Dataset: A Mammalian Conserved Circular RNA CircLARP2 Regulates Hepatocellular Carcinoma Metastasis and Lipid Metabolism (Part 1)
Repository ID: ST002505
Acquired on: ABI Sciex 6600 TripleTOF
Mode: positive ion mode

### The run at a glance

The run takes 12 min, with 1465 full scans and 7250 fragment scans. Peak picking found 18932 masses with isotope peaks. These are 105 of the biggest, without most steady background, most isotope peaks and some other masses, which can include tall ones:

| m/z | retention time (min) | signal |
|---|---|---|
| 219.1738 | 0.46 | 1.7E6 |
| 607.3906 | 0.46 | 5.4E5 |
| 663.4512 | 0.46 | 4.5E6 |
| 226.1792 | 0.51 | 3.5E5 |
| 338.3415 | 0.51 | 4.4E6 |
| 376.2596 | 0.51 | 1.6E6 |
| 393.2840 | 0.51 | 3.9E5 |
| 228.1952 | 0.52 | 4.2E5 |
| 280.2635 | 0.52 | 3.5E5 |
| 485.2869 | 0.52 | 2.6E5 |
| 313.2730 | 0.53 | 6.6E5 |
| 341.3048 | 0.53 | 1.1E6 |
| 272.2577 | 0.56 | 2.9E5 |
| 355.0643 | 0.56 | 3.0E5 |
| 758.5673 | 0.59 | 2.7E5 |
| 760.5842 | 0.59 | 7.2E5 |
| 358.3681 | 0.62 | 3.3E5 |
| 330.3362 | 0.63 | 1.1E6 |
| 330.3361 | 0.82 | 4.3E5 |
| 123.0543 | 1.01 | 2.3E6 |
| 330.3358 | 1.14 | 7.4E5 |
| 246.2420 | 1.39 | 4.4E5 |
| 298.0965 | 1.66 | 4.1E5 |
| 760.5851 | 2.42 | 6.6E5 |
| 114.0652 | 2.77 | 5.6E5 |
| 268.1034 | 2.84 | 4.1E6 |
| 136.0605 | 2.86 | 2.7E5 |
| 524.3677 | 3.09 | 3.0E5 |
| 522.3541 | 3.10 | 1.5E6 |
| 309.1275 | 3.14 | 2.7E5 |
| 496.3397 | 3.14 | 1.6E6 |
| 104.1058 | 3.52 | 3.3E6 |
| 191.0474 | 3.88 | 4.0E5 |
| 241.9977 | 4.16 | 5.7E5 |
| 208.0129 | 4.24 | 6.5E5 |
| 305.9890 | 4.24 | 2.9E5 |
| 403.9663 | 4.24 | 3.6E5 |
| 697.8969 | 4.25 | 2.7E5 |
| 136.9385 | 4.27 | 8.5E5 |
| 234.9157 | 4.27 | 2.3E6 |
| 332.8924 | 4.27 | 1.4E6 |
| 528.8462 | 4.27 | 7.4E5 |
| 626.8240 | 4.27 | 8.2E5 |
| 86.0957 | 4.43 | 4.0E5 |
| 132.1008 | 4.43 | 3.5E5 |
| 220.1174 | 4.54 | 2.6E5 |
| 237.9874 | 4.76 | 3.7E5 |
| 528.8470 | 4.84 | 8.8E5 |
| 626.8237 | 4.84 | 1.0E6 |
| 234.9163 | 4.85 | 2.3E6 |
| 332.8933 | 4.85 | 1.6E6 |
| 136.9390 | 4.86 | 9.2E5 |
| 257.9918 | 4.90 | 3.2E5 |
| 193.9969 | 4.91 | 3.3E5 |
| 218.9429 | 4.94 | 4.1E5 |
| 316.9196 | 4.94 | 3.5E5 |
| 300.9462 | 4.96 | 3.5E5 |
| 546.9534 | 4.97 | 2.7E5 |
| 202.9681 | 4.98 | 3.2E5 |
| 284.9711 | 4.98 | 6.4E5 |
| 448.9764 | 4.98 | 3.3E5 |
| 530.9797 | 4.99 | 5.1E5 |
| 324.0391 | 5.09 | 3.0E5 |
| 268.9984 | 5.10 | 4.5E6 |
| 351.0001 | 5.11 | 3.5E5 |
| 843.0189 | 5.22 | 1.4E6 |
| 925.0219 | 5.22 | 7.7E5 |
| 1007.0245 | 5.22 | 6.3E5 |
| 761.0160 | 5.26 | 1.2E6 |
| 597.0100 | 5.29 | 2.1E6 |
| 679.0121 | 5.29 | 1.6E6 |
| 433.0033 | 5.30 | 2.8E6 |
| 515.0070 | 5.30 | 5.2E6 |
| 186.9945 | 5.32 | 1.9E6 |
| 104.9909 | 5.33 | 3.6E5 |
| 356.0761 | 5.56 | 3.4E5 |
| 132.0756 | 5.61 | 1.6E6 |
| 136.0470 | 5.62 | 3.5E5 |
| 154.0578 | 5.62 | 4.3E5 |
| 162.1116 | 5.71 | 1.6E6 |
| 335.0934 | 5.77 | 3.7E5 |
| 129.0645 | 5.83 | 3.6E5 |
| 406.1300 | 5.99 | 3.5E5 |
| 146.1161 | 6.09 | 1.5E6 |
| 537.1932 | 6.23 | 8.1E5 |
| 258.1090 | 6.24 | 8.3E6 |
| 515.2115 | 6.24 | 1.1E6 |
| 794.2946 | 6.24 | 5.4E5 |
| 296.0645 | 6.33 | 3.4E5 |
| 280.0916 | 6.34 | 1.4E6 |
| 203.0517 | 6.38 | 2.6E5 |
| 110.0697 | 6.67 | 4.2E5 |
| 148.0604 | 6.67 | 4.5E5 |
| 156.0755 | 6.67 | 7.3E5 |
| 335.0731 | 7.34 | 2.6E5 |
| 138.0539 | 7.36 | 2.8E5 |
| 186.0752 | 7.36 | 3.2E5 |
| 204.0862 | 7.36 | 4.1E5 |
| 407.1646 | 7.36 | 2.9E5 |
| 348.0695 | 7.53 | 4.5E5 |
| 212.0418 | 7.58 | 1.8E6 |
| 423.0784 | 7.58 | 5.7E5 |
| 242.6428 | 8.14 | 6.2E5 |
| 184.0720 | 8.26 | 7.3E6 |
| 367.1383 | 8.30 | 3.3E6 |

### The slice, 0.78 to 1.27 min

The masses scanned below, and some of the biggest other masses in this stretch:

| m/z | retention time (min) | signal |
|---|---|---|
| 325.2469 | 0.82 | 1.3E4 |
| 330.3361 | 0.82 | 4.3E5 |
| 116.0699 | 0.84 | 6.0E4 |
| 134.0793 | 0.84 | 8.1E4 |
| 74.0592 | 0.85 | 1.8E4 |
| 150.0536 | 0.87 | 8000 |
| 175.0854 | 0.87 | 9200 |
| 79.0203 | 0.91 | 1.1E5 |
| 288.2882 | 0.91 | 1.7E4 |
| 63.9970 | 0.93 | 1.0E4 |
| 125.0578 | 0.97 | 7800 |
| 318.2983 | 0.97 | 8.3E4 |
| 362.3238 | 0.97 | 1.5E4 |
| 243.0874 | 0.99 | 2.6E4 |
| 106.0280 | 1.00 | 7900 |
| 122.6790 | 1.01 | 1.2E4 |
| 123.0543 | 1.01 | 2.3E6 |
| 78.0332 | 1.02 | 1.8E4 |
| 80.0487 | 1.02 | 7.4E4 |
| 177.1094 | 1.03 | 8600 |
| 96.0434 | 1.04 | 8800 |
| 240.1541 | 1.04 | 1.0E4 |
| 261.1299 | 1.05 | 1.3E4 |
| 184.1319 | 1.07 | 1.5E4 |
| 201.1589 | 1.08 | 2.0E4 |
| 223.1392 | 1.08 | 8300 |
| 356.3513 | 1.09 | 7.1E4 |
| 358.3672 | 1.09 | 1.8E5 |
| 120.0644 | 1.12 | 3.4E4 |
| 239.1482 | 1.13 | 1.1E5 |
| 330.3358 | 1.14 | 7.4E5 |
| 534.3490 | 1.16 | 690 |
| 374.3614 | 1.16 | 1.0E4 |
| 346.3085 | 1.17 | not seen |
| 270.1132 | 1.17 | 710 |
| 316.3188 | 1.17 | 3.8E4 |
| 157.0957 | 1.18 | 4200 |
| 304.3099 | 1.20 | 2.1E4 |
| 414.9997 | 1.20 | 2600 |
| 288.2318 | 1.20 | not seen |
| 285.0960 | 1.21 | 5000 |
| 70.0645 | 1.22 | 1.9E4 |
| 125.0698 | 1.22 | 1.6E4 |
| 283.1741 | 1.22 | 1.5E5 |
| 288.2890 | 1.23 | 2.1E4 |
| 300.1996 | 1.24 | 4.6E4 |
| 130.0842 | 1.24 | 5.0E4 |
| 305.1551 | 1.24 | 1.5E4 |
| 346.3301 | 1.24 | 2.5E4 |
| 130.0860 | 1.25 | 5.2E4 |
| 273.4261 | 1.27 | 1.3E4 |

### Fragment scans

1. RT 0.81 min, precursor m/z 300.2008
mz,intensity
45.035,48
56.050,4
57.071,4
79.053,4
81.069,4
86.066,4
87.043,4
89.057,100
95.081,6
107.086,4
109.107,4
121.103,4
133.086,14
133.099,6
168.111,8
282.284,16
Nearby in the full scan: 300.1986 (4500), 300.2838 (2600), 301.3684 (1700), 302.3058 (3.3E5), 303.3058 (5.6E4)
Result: The ion is C12H30NO7+. Much of the strong signal is not assigned to this ion.

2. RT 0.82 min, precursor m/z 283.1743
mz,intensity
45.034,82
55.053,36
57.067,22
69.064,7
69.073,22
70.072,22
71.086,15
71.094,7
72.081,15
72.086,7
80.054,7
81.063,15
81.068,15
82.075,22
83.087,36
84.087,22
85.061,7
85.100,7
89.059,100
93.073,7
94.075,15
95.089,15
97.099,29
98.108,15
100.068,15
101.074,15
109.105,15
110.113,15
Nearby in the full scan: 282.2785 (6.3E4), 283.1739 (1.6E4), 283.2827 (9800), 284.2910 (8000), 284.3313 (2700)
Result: Comes out with scan 1, and together they fit one molecule, C12H26O7, as [M+NH4]+ there and [M+H]+ here. The ion is then C12H27O7+.

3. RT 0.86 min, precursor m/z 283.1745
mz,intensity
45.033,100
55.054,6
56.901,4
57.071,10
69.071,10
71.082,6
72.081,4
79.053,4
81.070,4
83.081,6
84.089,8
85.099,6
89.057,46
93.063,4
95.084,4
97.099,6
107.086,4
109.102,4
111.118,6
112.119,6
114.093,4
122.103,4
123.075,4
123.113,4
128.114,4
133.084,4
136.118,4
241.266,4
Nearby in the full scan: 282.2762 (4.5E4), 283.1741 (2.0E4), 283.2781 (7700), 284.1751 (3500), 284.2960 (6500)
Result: Elutes with scan 1, and together they fit one molecule, C12H26O7, as [M+NH4]+ there and [M+H]+ here. [M+H]+ of C12H26O7; best candidate, uncertain: Hexaethylene glycol, OCCOCCOCCOCCOCCOCCO.
Possible structures for C12H26O7 [M+H]+ (probability):
- Hexaethylene glycol, OCCOCCOCCOCCOCCOCCO, p=56%
- other, p=44%
Peak assignments:
- 45.033 C2H5O+
- 55.054 C4H7+
- 57.071 C4H9+
- 69.071 C5H9+
- 111.118 C8H15+

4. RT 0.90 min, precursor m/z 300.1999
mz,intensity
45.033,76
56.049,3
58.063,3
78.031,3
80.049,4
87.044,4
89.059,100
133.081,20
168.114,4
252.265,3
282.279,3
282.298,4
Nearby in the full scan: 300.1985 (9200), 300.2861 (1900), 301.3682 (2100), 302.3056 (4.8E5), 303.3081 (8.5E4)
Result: Appears at about the same time as scan 3, and together they fit one molecule, C12H26O7, as [M+H]+ there and [M+NH4]+ here. Likely Hexaethylene glycol, OCCOCCOCCOCCOCCOCCO (C12H26O7, [M+NH4]+).
Possible structures for C12H26O7 [M+NH4]+ (probability):
- Hexaethylene glycol, OCCOCCOCCOCCOCCOCCO, p=89%
- other, p=11%
Peak assignments:
- 45.033 C2H5O+
- 87.044 C4H7O2+
- 89.059 C4H9O2+ (*CCOCCO)

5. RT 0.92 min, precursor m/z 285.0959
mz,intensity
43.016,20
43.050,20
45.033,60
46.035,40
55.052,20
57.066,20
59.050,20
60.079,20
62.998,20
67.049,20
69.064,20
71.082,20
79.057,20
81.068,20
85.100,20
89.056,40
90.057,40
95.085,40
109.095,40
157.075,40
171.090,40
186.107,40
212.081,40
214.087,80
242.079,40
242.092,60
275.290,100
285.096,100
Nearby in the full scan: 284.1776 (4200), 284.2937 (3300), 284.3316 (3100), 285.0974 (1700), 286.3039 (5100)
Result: Precursor loses HNCO to 242.092. By mass alone: 85.100 C6H13+, 59.050 C3H7O+, 45.033 C2H5O+. The spectrum may be mixed.

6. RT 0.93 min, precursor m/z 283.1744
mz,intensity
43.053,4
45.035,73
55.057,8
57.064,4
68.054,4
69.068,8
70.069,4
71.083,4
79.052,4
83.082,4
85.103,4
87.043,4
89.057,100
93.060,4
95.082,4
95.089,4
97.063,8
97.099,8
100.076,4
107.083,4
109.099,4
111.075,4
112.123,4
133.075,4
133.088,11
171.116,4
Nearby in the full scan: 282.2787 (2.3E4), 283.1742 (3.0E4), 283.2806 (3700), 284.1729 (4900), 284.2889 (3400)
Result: Elutes with scan 4, and the two masses fit one molecule, C12H26O7, as [M+NH4]+ there and [M+H]+ here. The ion is then C12H27O7+.

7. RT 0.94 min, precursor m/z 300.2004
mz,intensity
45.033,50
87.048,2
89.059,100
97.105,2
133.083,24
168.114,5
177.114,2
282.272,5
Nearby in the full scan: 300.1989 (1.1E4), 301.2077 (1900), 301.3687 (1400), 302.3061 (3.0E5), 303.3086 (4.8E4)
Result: Appears at about the same time as scan 3, and the two masses fit one molecule, C12H26O7, as [M+H]+ there and [M+NH4]+ here. Best structure, with high confidence: Hexaethylene glycol, OCCOCCOCCOCCOCCOCCO (C12H26O7, [M+NH4]+).
Possible structures for C12H26O7 [M+NH4]+ (probability):
- Hexaethylene glycol, OCCOCCOCCOCCOCCOCCO, p=90%
- other, p=10%
Peak assignments:
- 45.033 C2H5O+
- 89.059 C4H9O2+ (*CCOCCO)

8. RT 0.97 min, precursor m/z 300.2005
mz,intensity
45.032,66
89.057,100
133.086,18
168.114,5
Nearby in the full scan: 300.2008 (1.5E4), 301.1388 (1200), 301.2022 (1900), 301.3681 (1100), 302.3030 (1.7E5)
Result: Comes out with scan 3, and the two masses fit one molecule, C12H26O7, as [M+H]+ there and [M+NH4]+ here. The ion is then C12H30NO7+.

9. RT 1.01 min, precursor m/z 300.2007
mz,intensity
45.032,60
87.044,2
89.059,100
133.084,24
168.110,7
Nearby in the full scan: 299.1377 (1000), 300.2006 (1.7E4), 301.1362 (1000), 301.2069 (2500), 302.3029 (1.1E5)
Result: Elutes with scan 3, and the two masses fit one molecule, C12H26O7, as [M+H]+ there and [M+NH4]+ here. Best structure, with high confidence: Hexaethylene glycol, OCCOCCOCCOCCOCCOCCO (C12H26O7, [M+NH4]+).
Possible structures for C12H26O7 [M+NH4]+ (probability):
- Hexaethylene glycol, OCCOCCOCCOCCOCCOCCO, p=91%
- other, p=9%
Peak assignments:
- 45.032 C2H5O+
- 89.059 C4H9O2+ (*CCOCCO)

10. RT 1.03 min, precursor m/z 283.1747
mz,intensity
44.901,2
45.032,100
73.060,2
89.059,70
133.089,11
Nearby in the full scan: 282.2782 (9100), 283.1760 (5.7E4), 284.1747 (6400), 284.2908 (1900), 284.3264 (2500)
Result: Appears at about the same time as scan 4, and together they fit one molecule, C12H26O7, as [M+NH4]+ there and [M+H]+ here. Best structure, with high confidence: Hexaethylene glycol, OCCOCCOCCOCCOCCOCCO (C12H26O7, [M+H]+). Class: Organooxygen compounds.
Possible structures for C12H26O7 [M+H]+ (probability):
- Hexaethylene glycol, OCCOCCOCCOCCOCCOCCO, p=95%
- other, p=5%
Peak assignments:
- 45.032 C2H5O+
- 89.059 C4H9O2+ (*CCOCCO)

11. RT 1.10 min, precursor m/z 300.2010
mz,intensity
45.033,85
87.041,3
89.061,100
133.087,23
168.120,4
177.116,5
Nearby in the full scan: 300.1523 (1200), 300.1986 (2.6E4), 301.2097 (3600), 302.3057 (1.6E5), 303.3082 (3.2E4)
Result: This mass peaks at the same time as that of scan 3, and the two masses fit one molecule, C12H26O7, as [M+H]+ there and [M+NH4]+ here. The ion is then C12H30NO7+.
Peak assignments:
- 45.033 C2H5O+

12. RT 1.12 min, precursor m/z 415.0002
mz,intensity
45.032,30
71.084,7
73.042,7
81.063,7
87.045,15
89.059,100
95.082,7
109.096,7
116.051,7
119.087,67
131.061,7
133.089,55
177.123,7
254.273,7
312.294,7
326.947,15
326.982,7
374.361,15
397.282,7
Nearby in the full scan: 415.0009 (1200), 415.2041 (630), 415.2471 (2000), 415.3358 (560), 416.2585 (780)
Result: By mass alone: 89.059 C4H9O2+, 87.045 C4H7O2+, 71.084 C5H11+, 45.032 C2H5O+. The spectrum may be mixed.

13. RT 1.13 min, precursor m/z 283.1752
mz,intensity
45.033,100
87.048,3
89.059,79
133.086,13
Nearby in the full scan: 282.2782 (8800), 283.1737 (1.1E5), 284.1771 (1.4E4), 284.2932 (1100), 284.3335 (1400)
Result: This mass peaks at the same time as that of scan 4, and the two masses fit one molecule, C12H26O7, as [M+NH4]+ there and [M+H]+ here. Best structure, with high confidence: Hexaethylene glycol, OCCOCCOCCOCCOCCOCCO (C12H26O7, [M+H]+). Class: Organooxygen compounds.
Possible structures for C12H26O7 [M+H]+ (probability):
- Hexaethylene glycol, OCCOCCOCCOCCOCCOCCO, p=96%
- other, p=4%
Peak assignments:
- 45.033 C2H5O+
- 89.059 C4H9O2+ (*CCOCCO)
- 133.086 C6H13O3+ (*CCOCCOCCO)

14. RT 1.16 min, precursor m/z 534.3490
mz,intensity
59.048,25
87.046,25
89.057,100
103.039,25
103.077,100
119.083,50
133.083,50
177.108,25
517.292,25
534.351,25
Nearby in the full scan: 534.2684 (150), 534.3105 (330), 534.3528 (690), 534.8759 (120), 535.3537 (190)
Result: The ion is C23H52NO12+. This scan alone may not settle the call. Much of the strong signal is not assigned to this ion. The spectrum may be mixed.

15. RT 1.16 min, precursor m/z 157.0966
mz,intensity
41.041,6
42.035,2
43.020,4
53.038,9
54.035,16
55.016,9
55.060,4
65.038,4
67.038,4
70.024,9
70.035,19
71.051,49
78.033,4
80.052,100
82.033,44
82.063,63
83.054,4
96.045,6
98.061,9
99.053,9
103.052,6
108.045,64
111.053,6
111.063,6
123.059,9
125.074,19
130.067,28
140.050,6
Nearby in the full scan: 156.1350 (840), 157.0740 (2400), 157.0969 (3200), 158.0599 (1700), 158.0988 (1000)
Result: By mass alone: 96.045 C5H6NO+, 54.035 C3H4N+.

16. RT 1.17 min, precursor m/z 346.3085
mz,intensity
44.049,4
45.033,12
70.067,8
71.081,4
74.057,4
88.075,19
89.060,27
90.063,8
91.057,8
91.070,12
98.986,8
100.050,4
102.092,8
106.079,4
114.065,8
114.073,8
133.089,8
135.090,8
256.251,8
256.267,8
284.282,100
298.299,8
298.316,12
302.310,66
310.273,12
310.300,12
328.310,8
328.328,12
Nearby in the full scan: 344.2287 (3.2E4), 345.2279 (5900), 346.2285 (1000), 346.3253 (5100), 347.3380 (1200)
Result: By mass alone: 102.092 C5H12NO+, 89.060 C4H9O2+, 88.075 C4H10NO+, 45.033 C2H5O+.

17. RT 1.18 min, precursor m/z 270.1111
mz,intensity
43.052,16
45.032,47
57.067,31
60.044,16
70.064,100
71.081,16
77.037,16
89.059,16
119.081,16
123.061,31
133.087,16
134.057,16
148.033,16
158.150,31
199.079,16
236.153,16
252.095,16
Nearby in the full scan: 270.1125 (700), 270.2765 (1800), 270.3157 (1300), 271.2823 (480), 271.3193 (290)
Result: By mass alone: 89.059 C4H9O2+, 70.064 C4H8N+, 60.044 C2H6NO+, 45.032 C2H5O+. The spectrum may be mixed.

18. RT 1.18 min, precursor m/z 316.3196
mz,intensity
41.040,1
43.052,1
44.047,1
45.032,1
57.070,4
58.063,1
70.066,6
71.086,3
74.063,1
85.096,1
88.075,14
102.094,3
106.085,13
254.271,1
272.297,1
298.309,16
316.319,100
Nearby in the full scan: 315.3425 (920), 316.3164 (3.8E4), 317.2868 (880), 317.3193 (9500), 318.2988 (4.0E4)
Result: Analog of Lauryldiethanolamine (CCCCCCCCCCCCN(CCO)CCO); mass difference +42.0470, +C3H6. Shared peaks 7, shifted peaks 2. So [M+H]+ of C19H41NO2. Likely change: C3H6 more (longer chain). Treat the relationship as a lead only.
Peak assignments:
- 57.070 C4H9+
- 70.066 C4H8N+
- 71.086 C5H11+
- 88.075 C4H10NO+
- 106.085 C4H12NO2+
- 298.309 C19H40NO+ (H2O lost)
- 316.319 C19H42NO2+ (precursor)

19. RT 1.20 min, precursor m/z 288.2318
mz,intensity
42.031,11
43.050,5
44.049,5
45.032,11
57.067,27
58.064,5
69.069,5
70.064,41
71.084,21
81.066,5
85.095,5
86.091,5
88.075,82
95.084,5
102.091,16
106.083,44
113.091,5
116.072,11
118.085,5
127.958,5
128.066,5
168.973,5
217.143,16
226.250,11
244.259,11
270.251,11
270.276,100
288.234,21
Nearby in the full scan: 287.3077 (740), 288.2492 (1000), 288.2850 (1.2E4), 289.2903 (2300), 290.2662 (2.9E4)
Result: By mass alone: 116.072 C5H10NO2+, 88.075 C4H10NO+, 71.084 C5H11+, 70.064 C4H8N+, 69.069 C5H9+, 58.064 C3H8N+, 45.032 C2H5O+, 44.049 C2H6N+.

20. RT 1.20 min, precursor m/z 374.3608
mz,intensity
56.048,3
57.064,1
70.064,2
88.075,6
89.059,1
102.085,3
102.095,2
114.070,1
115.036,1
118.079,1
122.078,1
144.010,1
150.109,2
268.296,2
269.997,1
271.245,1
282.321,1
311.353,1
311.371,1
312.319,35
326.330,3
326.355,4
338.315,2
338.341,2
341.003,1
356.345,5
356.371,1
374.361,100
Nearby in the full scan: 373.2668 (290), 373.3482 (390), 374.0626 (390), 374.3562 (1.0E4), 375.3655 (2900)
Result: Best ion formula, uncertain: C22H48NO3+.

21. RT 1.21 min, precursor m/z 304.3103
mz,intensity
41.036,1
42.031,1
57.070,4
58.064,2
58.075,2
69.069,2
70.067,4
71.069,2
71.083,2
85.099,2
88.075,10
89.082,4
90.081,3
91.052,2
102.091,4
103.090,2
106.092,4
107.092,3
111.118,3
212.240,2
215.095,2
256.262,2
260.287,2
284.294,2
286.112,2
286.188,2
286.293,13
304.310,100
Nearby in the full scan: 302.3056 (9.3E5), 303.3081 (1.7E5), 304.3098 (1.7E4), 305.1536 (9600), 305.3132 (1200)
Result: By mass alone: 88.075 C4H10NO+, 69.069 C5H9+, 58.064 C3H8N+, 57.070 C4H9+.

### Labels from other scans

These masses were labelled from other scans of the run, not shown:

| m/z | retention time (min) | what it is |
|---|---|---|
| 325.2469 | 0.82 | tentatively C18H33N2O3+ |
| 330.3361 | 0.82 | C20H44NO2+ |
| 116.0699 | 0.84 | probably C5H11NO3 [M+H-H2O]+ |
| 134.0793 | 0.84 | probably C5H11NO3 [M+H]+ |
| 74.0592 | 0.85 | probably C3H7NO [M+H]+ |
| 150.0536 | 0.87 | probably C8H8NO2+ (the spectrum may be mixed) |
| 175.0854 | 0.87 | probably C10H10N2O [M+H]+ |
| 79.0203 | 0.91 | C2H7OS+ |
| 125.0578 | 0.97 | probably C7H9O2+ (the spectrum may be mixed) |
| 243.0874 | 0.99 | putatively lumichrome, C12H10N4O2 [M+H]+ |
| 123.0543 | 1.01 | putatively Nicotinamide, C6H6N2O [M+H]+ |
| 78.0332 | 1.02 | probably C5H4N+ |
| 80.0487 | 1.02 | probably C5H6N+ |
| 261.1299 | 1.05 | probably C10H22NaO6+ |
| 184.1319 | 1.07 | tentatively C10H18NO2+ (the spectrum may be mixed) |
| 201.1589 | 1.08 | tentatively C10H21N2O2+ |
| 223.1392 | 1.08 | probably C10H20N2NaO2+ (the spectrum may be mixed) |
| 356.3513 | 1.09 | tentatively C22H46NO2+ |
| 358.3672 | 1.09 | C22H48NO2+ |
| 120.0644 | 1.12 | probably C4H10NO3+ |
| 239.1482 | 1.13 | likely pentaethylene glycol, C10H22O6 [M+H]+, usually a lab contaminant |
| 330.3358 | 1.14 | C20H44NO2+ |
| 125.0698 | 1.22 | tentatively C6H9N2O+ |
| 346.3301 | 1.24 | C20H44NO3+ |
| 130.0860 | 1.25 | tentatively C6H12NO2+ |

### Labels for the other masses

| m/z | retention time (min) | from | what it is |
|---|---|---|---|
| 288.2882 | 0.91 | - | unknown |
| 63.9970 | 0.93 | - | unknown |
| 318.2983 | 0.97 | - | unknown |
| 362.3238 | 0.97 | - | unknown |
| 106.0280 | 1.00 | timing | probably [M+H-NH3]+ of the molecule that gives 123.0543 (putatively Nicotinamide) |
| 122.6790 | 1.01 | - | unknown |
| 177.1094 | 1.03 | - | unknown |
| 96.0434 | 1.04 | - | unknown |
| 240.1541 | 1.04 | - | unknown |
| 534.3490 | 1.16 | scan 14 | probably C23H52NO12+ (the spectrum may be mixed) |
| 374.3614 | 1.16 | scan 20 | tentatively C22H48NO3+ |
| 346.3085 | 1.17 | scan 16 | unknown |
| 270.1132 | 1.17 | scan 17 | unknown |
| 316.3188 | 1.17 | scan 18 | probably C19H41NO2 [M+H]+ |
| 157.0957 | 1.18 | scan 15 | unknown |
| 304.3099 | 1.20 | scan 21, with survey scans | probably an isotope peak of 302.3048 |
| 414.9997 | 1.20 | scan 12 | unknown |
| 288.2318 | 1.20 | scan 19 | unknown |
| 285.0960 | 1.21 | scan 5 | unknown |
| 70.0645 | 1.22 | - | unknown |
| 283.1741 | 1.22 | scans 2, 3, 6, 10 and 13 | Hexaethylene glycol, C12H26O7 [M+H]+, usually a lab contaminant |
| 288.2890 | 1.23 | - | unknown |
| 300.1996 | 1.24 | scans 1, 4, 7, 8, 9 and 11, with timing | probably [M+NH4]+ of the molecule that gives 283.1741 (Hexaethylene glycol), usually a lab contaminant |
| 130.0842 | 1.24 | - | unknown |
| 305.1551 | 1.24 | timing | probably [M+Na]+ of the molecule that gives 283.1741 (Hexaethylene glycol), usually a lab contaminant |
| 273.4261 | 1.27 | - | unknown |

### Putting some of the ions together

- At 1.01 min, 2 masses probably come from one molecule, putatively Nicotinamide (C6H6N2O): 123.0543 [M+H]+ and 106.0280 [M+H-NH3]+.
- At 1.22 min, 3 masses probably come from one molecule, Hexaethylene glycol (C12H26O7), usually a lab contaminant: 283.1741 [M+H]+, 305.1551 [M+Na]+ and 300.1996 [M+NH4]+.